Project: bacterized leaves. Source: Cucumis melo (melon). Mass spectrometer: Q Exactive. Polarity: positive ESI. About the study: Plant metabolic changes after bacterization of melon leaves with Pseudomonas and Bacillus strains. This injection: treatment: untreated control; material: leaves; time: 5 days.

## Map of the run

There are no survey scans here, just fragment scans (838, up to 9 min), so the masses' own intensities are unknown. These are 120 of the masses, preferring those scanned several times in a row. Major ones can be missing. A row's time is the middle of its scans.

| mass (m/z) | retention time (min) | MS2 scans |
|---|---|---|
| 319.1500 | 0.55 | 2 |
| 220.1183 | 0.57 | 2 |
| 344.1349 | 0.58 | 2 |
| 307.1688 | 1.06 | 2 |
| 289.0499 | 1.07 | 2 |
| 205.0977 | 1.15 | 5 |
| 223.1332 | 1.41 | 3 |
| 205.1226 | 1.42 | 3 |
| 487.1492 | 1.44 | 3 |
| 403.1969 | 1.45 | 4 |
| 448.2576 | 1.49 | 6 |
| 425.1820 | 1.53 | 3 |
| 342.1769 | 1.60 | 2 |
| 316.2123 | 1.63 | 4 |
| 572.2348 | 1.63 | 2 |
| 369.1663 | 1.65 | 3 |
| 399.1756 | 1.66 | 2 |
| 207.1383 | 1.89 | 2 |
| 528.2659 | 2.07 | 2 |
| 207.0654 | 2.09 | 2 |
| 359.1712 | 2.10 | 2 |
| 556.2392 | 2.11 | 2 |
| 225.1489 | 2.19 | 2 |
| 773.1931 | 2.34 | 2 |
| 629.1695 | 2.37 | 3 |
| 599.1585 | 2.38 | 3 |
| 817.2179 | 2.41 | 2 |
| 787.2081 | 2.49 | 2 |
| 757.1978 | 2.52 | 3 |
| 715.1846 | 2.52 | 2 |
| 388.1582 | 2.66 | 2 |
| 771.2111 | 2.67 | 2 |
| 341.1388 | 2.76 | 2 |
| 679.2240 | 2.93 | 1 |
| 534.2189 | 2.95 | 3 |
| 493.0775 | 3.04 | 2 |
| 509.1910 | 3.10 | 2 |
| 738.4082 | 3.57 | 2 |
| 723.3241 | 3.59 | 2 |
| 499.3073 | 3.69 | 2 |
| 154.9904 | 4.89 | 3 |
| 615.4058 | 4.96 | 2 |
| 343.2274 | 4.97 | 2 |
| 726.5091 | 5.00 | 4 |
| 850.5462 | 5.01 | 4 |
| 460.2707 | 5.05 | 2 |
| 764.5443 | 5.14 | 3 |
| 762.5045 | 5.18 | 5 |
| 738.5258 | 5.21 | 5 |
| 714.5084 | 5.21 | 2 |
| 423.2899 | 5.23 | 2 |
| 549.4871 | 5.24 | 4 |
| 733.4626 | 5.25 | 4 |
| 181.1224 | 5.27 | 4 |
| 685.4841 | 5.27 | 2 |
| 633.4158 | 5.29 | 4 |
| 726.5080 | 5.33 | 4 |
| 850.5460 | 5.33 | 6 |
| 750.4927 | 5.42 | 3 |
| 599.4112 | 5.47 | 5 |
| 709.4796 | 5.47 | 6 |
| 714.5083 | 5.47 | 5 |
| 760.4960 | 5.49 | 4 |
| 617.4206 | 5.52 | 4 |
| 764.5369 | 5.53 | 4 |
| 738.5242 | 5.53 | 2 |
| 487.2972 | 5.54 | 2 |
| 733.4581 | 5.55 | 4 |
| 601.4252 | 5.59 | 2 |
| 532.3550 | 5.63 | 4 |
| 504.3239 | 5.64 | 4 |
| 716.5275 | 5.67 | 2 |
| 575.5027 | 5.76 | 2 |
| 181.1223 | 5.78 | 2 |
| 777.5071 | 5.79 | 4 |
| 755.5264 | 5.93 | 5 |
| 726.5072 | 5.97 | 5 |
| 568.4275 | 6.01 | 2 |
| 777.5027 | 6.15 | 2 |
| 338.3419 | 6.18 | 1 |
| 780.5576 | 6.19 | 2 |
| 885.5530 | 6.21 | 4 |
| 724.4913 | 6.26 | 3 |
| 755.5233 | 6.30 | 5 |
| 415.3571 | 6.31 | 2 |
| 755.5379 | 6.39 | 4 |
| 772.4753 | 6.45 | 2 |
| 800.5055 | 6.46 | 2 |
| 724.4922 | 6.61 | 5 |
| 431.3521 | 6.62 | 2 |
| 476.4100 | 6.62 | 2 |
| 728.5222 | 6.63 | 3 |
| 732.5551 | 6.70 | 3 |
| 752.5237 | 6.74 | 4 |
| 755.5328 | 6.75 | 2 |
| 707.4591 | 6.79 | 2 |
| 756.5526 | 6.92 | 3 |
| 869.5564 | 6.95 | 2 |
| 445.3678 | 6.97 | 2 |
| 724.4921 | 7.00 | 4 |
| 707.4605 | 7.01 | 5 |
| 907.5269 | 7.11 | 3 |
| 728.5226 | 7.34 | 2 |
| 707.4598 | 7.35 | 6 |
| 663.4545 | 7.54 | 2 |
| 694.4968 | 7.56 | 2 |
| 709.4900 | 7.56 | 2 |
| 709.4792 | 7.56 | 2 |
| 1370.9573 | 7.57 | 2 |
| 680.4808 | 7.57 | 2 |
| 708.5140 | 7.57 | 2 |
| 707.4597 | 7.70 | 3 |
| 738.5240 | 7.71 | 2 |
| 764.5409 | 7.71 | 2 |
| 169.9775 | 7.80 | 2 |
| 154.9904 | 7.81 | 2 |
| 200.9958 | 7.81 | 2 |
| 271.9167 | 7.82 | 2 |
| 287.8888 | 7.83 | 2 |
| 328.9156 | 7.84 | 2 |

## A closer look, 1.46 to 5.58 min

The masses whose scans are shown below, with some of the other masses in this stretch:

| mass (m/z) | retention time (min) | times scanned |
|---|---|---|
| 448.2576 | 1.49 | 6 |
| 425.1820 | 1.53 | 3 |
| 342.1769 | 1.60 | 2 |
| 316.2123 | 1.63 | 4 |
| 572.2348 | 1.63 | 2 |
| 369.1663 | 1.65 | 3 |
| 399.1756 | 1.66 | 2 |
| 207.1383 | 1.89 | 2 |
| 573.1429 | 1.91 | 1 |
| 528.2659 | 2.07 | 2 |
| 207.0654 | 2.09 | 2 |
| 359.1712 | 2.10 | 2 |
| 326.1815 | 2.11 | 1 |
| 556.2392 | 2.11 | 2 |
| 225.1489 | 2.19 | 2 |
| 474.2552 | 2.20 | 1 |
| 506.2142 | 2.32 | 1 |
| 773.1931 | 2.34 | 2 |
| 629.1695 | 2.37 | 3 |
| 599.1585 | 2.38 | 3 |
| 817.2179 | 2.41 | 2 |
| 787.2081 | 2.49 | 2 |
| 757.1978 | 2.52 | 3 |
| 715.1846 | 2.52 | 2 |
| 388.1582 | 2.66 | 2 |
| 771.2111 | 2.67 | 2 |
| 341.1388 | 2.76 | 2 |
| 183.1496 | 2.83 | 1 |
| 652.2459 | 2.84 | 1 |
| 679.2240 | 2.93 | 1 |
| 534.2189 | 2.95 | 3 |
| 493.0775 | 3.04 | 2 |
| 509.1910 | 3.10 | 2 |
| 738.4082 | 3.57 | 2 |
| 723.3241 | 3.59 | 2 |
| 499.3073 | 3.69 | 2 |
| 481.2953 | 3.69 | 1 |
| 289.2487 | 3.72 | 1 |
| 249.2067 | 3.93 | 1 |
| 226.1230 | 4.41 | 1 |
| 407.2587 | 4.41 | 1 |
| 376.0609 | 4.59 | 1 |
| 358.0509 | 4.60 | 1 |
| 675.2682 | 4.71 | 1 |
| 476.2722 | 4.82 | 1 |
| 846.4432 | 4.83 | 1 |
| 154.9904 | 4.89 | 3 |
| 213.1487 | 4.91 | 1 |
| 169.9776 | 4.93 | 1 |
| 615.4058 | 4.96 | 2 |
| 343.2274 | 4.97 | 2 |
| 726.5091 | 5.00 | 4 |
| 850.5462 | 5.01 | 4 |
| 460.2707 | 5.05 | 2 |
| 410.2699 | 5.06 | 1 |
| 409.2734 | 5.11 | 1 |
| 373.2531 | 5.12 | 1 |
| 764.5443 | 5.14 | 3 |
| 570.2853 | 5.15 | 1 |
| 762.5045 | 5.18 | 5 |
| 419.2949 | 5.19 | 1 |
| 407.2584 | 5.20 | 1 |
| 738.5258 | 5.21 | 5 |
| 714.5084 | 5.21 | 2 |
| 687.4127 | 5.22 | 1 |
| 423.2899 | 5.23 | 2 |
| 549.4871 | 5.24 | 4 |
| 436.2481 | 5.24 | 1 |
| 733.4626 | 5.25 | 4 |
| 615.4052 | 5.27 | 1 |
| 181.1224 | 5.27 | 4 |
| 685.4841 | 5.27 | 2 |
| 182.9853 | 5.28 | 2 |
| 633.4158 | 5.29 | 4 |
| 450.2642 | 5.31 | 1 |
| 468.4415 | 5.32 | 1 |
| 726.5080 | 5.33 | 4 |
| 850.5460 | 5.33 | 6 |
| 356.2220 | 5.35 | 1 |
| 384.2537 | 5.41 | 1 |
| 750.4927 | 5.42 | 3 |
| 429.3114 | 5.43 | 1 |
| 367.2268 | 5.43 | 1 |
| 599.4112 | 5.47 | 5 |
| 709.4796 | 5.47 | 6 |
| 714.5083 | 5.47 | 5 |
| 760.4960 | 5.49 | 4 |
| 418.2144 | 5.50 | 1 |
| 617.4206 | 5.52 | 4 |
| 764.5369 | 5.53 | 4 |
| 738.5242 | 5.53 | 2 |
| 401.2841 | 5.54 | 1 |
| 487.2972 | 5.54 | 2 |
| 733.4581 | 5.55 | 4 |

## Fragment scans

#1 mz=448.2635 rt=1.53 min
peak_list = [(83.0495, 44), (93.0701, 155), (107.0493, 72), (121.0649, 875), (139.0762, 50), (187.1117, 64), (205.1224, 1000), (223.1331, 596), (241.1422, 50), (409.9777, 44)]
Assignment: Small ions: 121.0649 C8H9O+, 107.0493 C7H7O+, 93.0701 C7H9+. Formula candidates: C24H38N3O3S+ 0.41.

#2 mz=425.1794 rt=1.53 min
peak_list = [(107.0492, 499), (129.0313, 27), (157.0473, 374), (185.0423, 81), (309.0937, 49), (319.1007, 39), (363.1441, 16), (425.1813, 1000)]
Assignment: Small ions: 107.0492 C7H7O+. Formula candidates: C19H30NaO9+ 0.33.

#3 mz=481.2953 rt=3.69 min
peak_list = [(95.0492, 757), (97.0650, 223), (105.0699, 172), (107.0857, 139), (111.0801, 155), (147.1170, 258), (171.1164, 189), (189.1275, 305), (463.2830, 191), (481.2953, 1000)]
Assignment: Ion formula C30H41O5+; adduct and structure open. Estimated probability 1.00. Class: Steroids and steroid derivatives.
Annotated peaks: 95.0492 = C6H7O+; 97.0650 = C6H9O+; 105.0699 = C8H9+; 107.0857 = C8H11+; 111.0801 = C7H11O+; 147.1170 = C11H15+; 171.1164 = C13H15+; 189.1275 = C13H17O+; 463.2830 = C30H39O4+ (H2O lost); 481.2953 = precursor

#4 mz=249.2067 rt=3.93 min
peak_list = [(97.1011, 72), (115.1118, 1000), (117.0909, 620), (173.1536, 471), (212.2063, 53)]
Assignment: C13H29O4+; most likely C13H28O4 as [M+H]+. No structure assigned. Estimated probability 0.99.
Annotated peaks: 97.1011 = C7H13+; 115.1118 = C7H15O+ (C6H14O3 lost); 117.0909 = C6H13O2+ (C7H16O2 lost); 173.1536 = C10H21O2+ (C3H8O2 lost)

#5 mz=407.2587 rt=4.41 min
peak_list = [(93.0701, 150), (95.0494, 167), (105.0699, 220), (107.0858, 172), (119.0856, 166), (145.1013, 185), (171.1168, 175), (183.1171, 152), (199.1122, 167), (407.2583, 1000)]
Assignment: Ion formula probably C27H35O3+. Estimated probability 0.84.
Annotated peaks: 93.0701 = C7H9+; 95.0494 = C6H7O+; 105.0699 = C8H9+; 107.0858 = C8H11+; 119.0856 = C9H11+; 145.1013 = C11H13+; 171.1168 = C13H15+; 183.1171 = C14H15+; 199.1122 = C14H15O+; 407.2583 = precursor

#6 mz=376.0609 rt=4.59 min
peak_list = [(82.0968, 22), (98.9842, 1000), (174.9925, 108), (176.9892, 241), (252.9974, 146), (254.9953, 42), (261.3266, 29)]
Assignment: Ion formula probably C10H26Cl3NO5P+. Another ion of the same compound would help confirm this. Estimated probability 0.68.
Annotated peaks: 254.9953 = C5H14Cl2O5P+ (C5H12ClN lost)

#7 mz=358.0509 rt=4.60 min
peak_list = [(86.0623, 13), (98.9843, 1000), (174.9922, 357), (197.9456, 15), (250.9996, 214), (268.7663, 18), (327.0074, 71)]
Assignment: Ion formula probably C10H24Cl3NO4P+. Estimated probability 0.78.
Annotated peaks: 327.0074 = C9H19Cl3O4P+ (CH5N lost)
Structure candidates for C10H20Cl3O4P [M+NH4]+, most likely first: CC(CCl)OP(=O)(OC(C)CCl)OC(C)CCCl (in silico) (6%); O=P(OCCCCl)(OCCCCl)OCCCCCl (in silico) (5%); CCC(Cl)COP(=O)(OCC(C)Cl)OCC(C)Cl (in silico) (5%); not listed (84%)

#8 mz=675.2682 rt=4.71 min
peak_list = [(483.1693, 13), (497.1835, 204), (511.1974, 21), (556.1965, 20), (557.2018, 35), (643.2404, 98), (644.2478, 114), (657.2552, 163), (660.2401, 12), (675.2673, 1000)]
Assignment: Mass differences fit CH4O to 643.2404. Formula candidates: C38H40N2NaO8+ 0.84; C29H48NaO14S+ 0.09. The first would be C38H40N2O8 as [M+Na]+. If C38H40N2NaO8+: peaks explained: 657.2552 C38H38N2NaO7+, 643.2404 C37H36N2NaO7+, 497.1835 C31H26N2NaO3+, 483.1693 C30H24N2NaO3+.

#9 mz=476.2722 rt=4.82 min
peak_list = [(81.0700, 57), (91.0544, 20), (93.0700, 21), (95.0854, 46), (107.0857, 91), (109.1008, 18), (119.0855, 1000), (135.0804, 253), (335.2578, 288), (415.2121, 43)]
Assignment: Small ions: 135.0804 C9H11O+, 119.0855 C9H11+, 107.0857 C8H11+, 81.0700 C6H9+.

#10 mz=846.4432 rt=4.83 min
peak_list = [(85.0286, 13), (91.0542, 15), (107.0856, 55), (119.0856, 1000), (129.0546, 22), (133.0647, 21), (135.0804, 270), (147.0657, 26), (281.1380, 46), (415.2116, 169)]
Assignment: Small ions: 135.0804 C9H11O+, 119.0856 C9H11+, 107.0856 C8H11+.

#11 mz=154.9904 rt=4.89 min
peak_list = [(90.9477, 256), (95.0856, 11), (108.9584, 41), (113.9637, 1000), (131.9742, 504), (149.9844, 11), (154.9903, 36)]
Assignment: Reads as inorganic or metal-containing ion. Estimated probability 0.80.

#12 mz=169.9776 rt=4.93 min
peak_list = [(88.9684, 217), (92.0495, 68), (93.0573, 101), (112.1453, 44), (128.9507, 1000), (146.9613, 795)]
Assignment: Reads as inorganic or metal-containing ion. Estimated probability 0.80.

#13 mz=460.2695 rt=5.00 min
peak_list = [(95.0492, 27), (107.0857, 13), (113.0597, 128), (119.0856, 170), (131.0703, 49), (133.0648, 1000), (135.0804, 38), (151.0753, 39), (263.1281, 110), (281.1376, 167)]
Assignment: Ion formula probably C26H38NO6+. Estimated probability 0.84.
Annotated peaks: 113.0597 = C6H9O2+; 119.0856 = C9H11+; 131.0703 = C6H11O3+; 133.0648 = C9H9O+; 263.1281 = C15H19O4+ (C11H19NO2 lost); 281.1376 = C15H21O5+ (C11H17NO lost)

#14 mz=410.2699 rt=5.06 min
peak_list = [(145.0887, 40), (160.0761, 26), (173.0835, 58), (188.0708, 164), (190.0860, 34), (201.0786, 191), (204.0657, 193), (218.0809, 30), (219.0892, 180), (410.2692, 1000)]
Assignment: Best formula C26H35NO3 as [M+H]+; not identified further.
Annotated peaks: 145.0887 = C10H11N+•; 160.0761 = C10H10NO+; 173.0835 = C11H11NO+•; 188.0708 = C11H10NO2+; 190.0860 = C11H12NO2+; 201.0786 = C12H11NO2+•; 204.0657 = C11H10NO3+; 218.0809 = C12H12NO3+ (C14H24 lost); 219.0892 = C12H13NO3+•; 410.2692 = precursor

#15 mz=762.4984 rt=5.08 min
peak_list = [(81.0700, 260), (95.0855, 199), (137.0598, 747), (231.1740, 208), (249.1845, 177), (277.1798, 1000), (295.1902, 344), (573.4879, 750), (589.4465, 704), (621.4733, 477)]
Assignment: Small ions: 137.0598 C8H9O2+, 95.0855 C7H11+, 81.0700 C6H9+.

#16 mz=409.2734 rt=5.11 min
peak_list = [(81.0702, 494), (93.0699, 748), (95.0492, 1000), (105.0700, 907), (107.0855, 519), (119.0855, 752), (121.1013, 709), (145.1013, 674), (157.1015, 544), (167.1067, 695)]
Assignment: C27H37O3+; most likely C27H36O3 as [M+H]+. No structure assigned. Estimated probability 0.76.
Annotated peaks: 81.0702 = C6H9+; 93.0699 = C7H9+; 95.0492 = C6H7O+; 105.0700 = C8H9+; 107.0855 = C8H11+; 119.0855 = C9H11+; 121.1013 = C9H13+; 145.1013 = C11H13+; 157.1015 = C12H13+; 167.1067 = C10H15O2+
Structure candidates for C27H36O3 [M+H]+, most likely first: Apo-10'-violaxanthal, CC(C=CC=O)=CC=CC=C(C)C=CC=C(C)C=CC12OC1(C)CC(O)CC2(C)C (16%); CC(C=CC=O)=CC=CC=C(C)C=CC=C(C)C1C=C2C(C)(C)CC(O)CC2(C)O1 (in silico) (7%); not listed (77%)

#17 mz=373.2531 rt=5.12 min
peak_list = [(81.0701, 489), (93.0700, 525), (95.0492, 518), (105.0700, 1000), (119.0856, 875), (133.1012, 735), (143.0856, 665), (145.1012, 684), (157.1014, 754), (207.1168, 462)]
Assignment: Ion formula probably C27H33O+. Another ion of the same compound would help confirm this. Estimated probability 0.80.
Annotated peaks: 81.0701 = C6H9+; 93.0700 = C7H9+; 95.0492 = C6H7O+; 105.0700 = C8H9+; 119.0856 = C9H11+; 133.1012 = C10H13+; 143.0856 = C11H11+; 145.1012 = C11H13+; 157.1014 = C12H13+; 207.1168 = C16H15+ (C11H18O lost)

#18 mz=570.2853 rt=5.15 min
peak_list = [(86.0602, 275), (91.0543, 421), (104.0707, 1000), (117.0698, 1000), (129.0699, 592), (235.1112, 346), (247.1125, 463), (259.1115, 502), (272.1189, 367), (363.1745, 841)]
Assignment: Formula candidates: C35H40NO6+ 0.71. If C35H40NO6+: peaks explained: 363.1745 C27H23O+, 259.1115 C19H15O+, 247.1125 C18H15O+, 235.1112 C17H15O+, 129.0699 C10H9+, 117.0698 C9H9+, 104.0707 C4H10NO2+, 91.0543 C7H7+, 86.0602 C4H8NO+.

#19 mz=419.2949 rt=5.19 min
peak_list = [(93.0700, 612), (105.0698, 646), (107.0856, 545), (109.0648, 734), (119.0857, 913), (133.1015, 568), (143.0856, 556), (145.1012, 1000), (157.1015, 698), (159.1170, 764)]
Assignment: Ion formula probably C29H39O2+. Estimated probability 0.64.
Annotated peaks: 93.0700 = C7H9+; 105.0698 = C8H9+; 107.0856 = C8H11+; 109.0648 = C7H9O+; 119.0857 = C9H11+; 133.1015 = C10H13+; 143.0856 = C11H11+; 145.1012 = C11H13+; 157.1015 = C12H13+; 159.1170 = C12H15+

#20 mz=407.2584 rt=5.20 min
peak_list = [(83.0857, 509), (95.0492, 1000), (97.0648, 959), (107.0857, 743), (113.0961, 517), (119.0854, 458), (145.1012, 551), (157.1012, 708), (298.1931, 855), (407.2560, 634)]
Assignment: Ion formula probably C27H35O3+. Estimated probability 0.81.
Annotated peaks: 83.0857 = C6H11+; 95.0492 = C6H7O+; 97.0648 = C6H9O+; 107.0857 = C8H11+; 113.0961 = C7H13O+; 119.0854 = C9H11+; 145.1012 = C11H13+; 157.1012 = C12H13+; 298.1931 = C20H26O2+•; 407.2560 = precursor

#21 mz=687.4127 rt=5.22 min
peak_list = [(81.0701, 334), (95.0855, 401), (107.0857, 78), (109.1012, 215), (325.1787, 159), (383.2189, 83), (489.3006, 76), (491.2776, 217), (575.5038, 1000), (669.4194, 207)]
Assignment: Ion formula probably C39H59O10+.

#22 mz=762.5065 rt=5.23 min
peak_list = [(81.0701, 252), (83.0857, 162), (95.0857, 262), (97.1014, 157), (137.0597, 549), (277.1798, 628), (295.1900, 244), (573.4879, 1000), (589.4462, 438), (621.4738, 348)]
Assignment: Small ions: 97.1014 C7H13+, 95.0857 C7H11+, 83.0857 C6H11+, 81.0701 C6H9+.

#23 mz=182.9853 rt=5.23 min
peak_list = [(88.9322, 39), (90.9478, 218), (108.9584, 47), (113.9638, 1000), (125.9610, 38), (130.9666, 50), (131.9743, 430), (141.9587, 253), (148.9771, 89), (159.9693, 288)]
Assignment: Reads as iron adduct ion (FeC5H7N2O2+). Estimated probability 0.91.

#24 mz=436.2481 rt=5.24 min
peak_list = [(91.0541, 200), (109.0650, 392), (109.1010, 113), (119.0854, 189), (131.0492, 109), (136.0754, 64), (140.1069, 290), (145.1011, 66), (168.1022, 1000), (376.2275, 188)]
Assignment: Ion formula probably C27H34NO4+. Estimated probability 0.69.
Annotated peaks: 91.0541 = C7H7+; 109.0650 = C7H9O+; 109.1010 = C8H13+; 119.0854 = C9H11+; 131.0492 = C9H7O+; 136.0754 = C8H10NO+; 140.1069 = C8H14NO+; 145.1011 = C11H13+; 168.1022 = C9H14NO2+; 376.2275 = C25H30NO2+ (C2H4O2 lost)

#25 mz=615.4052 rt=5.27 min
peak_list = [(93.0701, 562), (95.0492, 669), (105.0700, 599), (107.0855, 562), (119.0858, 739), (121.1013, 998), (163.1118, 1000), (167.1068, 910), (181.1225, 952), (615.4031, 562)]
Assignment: Ion formula probably C40H55O5+. Estimated probability 0.68.
Annotated peaks: 93.0701 = C7H9+; 95.0492 = C6H7O+; 105.0700 = C8H9+; 107.0855 = C8H11+; 119.0858 = C9H11+; 121.1013 = C9H13+; 163.1118 = C11H15O+; 167.1068 = C10H15O2+; 181.1225 = C11H17O2+; 615.4031 = precursor

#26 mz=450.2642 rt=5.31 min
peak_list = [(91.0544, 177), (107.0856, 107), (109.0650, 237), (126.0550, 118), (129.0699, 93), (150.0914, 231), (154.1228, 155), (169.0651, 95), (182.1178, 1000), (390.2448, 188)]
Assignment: Ion formula probably C28H36NO4+. Estimated probability 0.68.
Annotated peaks: 91.0544 = C7H7+; 107.0856 = C8H11+; 109.0650 = C7H9O+; 126.0550 = C6H8NO2+; 129.0699 = C10H9+; 150.0914 = C9H12NO+; 154.1228 = C9H16NO+; 169.0651 = C12H9O+; 182.1178 = C10H16NO2+

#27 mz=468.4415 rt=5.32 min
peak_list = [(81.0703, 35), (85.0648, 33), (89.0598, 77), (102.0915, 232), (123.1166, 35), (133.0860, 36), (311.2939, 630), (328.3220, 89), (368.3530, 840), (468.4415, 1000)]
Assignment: Likely CCCCCCCCCCCCCCCCCC(=O)OCCN1C(C)(C)CC(O)CC1(C)C or a close isomer (C29H57NO3, [M+H]+). Estimated probability 0.70. Class: Fatty Acyls.
Annotated peaks: 81.0703 = C6H9+; 102.0915 = C5H12NO+; 123.1166 = C9H15+; 311.2939 = C20H39O2+ (C9H19NO lost); 328.3220 = C20H42NO2+ (C9H16O lost); 368.3530 = C23H46NO2+ (C6H12O lost); 468.4415 = precursor

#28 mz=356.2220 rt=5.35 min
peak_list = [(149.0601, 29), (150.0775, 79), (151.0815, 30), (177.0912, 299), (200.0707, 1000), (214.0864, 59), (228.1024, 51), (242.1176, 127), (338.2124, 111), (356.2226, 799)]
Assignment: Ion formula C22H30NO3+; adduct and structure open. Estimated probability 1.00.
Annotated peaks: 177.0912 = C11H13O2+ (C11H17NO lost); 200.0707 = C12H10NO2+ (C10H20O lost); 214.0864 = C13H12NO2+ (C9H18O lost); 228.1024 = C14H14NO2+ (C8H16O lost); 242.1176 = C15H16NO2+ (C7H14O lost); 338.2124 = C22H28NO2+ (H2O lost); 356.2226 = precursor

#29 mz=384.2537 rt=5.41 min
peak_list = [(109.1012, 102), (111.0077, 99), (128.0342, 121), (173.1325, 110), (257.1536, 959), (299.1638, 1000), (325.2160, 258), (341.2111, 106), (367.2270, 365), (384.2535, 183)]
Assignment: Ion formula C24H34NO3+; adduct and structure open. Estimated probability 0.98.
Annotated peaks: 109.1012 = C8H13+; 111.0077 = C5H3O3+; 128.0342 = C5H6NO3+; 173.1325 = C13H17+; 257.1536 = C17H21O2+ (C7H13NO lost); 299.1638 = C19H23O3+ (C5H11N lost); 325.2160 = C22H29O2+ (C2H5NO lost); 341.2111 = C22H29O3+ (C2H5N lost); 367.2270 = C24H31O3+ (NH3 lost); 384.2535 = precursor

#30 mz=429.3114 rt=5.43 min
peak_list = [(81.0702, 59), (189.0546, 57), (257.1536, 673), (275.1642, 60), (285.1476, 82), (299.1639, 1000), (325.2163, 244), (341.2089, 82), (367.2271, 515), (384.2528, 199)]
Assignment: Mass differences fit C2H7N to 384.2528. Formula candidates: C26H41N2O3+ 0.60. The first would be C26H40N2O3 as [M+H]+. If C26H41N2O3+: assigned ions: 384.2528 C24H34NO3+, 325.2163 C22H29O2+, 299.1639 C19H23O3+, 275.1642 C17H23O3+, 257.1536 C17H21O2+, 189.0546 C11H9O3+, 81.0702 C6H9+.

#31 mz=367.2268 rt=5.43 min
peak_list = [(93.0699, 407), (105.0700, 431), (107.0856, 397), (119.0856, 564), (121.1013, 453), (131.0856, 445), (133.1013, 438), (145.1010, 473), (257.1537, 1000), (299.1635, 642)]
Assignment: Ion formula C24H31O3+; adduct and structure open. Estimated probability 1.00.
Annotated peaks: 93.0699 = C7H9+; 105.0700 = C8H9+; 107.0856 = C8H11+; 119.0856 = C9H11+; 121.1013 = C9H13+; 131.0856 = C10H11+; 133.1013 = C10H13+; 145.1010 = C11H13+; 257.1537 = C17H21O2+ (C7H10O lost); 299.1635 = C19H23O3+ (C5H8 lost)

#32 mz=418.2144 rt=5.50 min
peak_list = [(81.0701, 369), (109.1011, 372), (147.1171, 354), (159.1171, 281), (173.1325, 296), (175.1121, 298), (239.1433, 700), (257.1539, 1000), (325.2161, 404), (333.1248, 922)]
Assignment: Small ions: 173.1325 C13H17+, 159.1171 C12H15+, 147.1171 C11H15+, 109.1011 C8H13+, 81.0701 C6H9+. Formula candidates: C24H33ClNO3+ 0.16.

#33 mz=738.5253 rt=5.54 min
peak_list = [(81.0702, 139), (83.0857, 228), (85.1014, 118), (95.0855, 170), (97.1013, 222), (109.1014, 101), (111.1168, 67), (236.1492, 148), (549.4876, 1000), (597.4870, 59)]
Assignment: C38H77NO10P+; most likely C38H73O10P as [M+NH4]+. No structure assigned. Estimated probability 0.97. Class: Glycerophospholipids.
Annotated peaks: 81.0702 = C6H9+; 83.0857 = C6H11+; 85.1014 = C6H13+; 95.0855 = C7H11+; 97.1013 = C7H13+; 109.1014 = C8H13+; 111.1168 = C8H15+; 236.1492 = C10H22NO5+; 549.4876 = C35H65O4+; 597.4870 = C32H70O7P+ (C6H7NO3 lost)

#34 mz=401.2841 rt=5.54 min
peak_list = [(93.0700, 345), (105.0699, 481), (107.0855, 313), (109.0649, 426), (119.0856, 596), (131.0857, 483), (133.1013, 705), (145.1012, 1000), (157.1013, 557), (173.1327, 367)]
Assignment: Formula only (level 4): ion C29H37O+; adduct uncertain.
Annotated peaks: 93.0700 = C7H9+; 105.0699 = C8H9+; 107.0855 = C8H11+; 109.0649 = C7H9O+; 119.0856 = C9H11+; 131.0857 = C10H11+; 133.1013 = C10H13+; 145.1012 = C11H13+; 157.1013 = C12H13+; 173.1327 = C13H17+

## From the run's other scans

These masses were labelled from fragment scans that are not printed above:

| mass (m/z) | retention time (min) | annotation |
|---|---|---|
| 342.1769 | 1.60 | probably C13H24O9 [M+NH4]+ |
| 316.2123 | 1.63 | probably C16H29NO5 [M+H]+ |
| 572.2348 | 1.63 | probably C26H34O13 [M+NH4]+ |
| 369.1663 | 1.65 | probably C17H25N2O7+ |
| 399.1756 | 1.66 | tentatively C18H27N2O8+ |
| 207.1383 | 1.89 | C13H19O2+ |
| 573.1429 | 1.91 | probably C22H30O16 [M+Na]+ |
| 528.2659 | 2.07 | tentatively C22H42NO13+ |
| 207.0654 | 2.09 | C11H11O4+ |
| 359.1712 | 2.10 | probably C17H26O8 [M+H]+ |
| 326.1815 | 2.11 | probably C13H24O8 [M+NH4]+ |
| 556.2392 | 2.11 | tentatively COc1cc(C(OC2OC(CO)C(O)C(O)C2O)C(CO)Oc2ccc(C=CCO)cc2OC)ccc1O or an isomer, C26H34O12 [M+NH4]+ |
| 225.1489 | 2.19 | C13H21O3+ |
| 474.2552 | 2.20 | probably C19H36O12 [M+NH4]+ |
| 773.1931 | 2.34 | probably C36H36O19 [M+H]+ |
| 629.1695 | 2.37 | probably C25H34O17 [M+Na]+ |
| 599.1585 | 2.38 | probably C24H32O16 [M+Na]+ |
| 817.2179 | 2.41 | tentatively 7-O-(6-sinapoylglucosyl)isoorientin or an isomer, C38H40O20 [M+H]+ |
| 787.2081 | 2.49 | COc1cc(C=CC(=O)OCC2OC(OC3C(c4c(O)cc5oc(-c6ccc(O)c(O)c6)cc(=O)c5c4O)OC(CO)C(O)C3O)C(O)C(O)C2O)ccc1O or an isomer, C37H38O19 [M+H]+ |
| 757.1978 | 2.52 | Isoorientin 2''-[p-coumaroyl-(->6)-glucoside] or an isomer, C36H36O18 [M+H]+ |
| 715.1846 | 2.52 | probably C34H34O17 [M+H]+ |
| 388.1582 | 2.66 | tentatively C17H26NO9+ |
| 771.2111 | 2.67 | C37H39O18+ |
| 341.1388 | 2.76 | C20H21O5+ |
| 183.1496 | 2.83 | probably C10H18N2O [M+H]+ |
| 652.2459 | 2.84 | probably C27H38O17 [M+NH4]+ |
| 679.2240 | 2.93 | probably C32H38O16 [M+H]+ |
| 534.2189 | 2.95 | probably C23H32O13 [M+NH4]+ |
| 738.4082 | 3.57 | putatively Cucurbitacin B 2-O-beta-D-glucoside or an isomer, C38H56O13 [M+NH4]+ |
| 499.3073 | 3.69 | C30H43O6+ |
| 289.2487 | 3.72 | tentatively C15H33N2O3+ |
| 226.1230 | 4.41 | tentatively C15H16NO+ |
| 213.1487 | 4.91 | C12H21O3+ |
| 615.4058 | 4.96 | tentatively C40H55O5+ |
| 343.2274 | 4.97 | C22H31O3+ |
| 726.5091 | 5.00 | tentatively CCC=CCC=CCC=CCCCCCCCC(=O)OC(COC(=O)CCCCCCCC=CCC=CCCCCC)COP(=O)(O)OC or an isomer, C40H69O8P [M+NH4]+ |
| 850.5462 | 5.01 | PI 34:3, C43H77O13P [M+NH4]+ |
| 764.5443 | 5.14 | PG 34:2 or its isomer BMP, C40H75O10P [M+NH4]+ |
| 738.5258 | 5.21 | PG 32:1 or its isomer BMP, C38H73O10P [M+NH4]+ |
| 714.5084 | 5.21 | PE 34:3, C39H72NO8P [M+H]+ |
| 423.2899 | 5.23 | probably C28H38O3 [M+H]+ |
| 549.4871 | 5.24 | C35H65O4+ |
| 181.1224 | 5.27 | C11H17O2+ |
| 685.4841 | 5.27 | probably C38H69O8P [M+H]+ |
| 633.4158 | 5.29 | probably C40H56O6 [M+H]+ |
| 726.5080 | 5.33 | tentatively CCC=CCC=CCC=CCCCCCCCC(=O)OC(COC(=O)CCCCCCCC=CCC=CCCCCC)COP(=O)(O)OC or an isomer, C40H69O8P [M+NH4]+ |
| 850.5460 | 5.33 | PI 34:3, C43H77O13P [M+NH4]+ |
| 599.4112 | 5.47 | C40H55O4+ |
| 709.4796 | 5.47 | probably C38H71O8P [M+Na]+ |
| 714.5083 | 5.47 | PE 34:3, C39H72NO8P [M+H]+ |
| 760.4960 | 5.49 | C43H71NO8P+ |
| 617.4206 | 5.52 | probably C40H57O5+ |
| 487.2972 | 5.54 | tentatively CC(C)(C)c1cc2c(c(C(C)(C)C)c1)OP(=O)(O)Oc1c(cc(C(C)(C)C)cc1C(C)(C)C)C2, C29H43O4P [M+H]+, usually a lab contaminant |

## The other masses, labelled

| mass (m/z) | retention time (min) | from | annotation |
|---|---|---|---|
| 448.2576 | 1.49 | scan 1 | no label |
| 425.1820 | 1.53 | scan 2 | no label |
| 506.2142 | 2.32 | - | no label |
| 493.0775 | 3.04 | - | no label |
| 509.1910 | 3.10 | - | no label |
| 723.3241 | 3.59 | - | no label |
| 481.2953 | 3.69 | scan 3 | C30H41O5+ |
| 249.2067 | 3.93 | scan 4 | probably C13H28O4 [M+H]+ |
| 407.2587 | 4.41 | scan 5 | tentatively C27H35O3+ |
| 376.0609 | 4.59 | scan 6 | tentatively C10H26Cl3NO5P+ |
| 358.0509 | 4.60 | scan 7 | tentatively C10H24Cl3NO4P+ |
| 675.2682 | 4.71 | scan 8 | no label |
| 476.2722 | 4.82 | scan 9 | no label |
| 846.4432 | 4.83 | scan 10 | no label |
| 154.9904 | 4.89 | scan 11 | probably an inorganic or metal-containing ion |
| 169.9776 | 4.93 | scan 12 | probably an inorganic or metal-containing ion |
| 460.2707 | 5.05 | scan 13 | tentatively C26H38NO6+ |
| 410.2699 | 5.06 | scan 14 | probably C26H35NO3 [M+H]+ |
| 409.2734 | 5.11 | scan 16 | probably C27H36O3 [M+H]+ |
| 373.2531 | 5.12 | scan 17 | tentatively C27H33O+ |
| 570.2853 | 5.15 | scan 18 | no label |
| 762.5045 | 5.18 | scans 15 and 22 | no label |
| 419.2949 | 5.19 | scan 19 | tentatively C29H39O2+ |
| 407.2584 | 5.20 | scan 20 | tentatively C27H35O3+ |
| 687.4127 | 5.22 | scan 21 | tentatively C39H59O10+ |
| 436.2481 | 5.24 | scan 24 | tentatively C27H34NO4+ |
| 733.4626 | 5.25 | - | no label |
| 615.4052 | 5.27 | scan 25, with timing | probably [M+H-H2O]+ of the molecule that gives 633.4158 (C40H56O6) |
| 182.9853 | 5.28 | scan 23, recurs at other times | probably an iron adduct ion (perhaps background, or a peak's tail) |
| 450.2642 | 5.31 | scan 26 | tentatively C28H36NO4+ |
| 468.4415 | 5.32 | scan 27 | likely CCCCCCCCCCCCCCCCCC(=O)OCCN1C(C)(C)CC(O)CC1(C)C or an isomer, C29H57NO3 [M+H]+, usually a lab contaminant |
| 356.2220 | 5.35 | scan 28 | C22H30NO3+ |
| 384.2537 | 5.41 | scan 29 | C24H34NO3+ |
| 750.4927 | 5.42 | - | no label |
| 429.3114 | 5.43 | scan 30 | no label |
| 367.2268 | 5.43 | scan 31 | C24H31O3+ |
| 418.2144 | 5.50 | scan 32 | no label |
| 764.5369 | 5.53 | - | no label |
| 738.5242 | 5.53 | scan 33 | probably C38H73O10P [M+NH4]+ |
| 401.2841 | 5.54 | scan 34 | C29H37O+ |
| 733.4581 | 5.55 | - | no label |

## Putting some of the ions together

- At 5.29 min, 2 masses probably come from one molecule, C40H56O6: 633.4158 [M+H]+ and 615.4052 [M+H-H2O]+.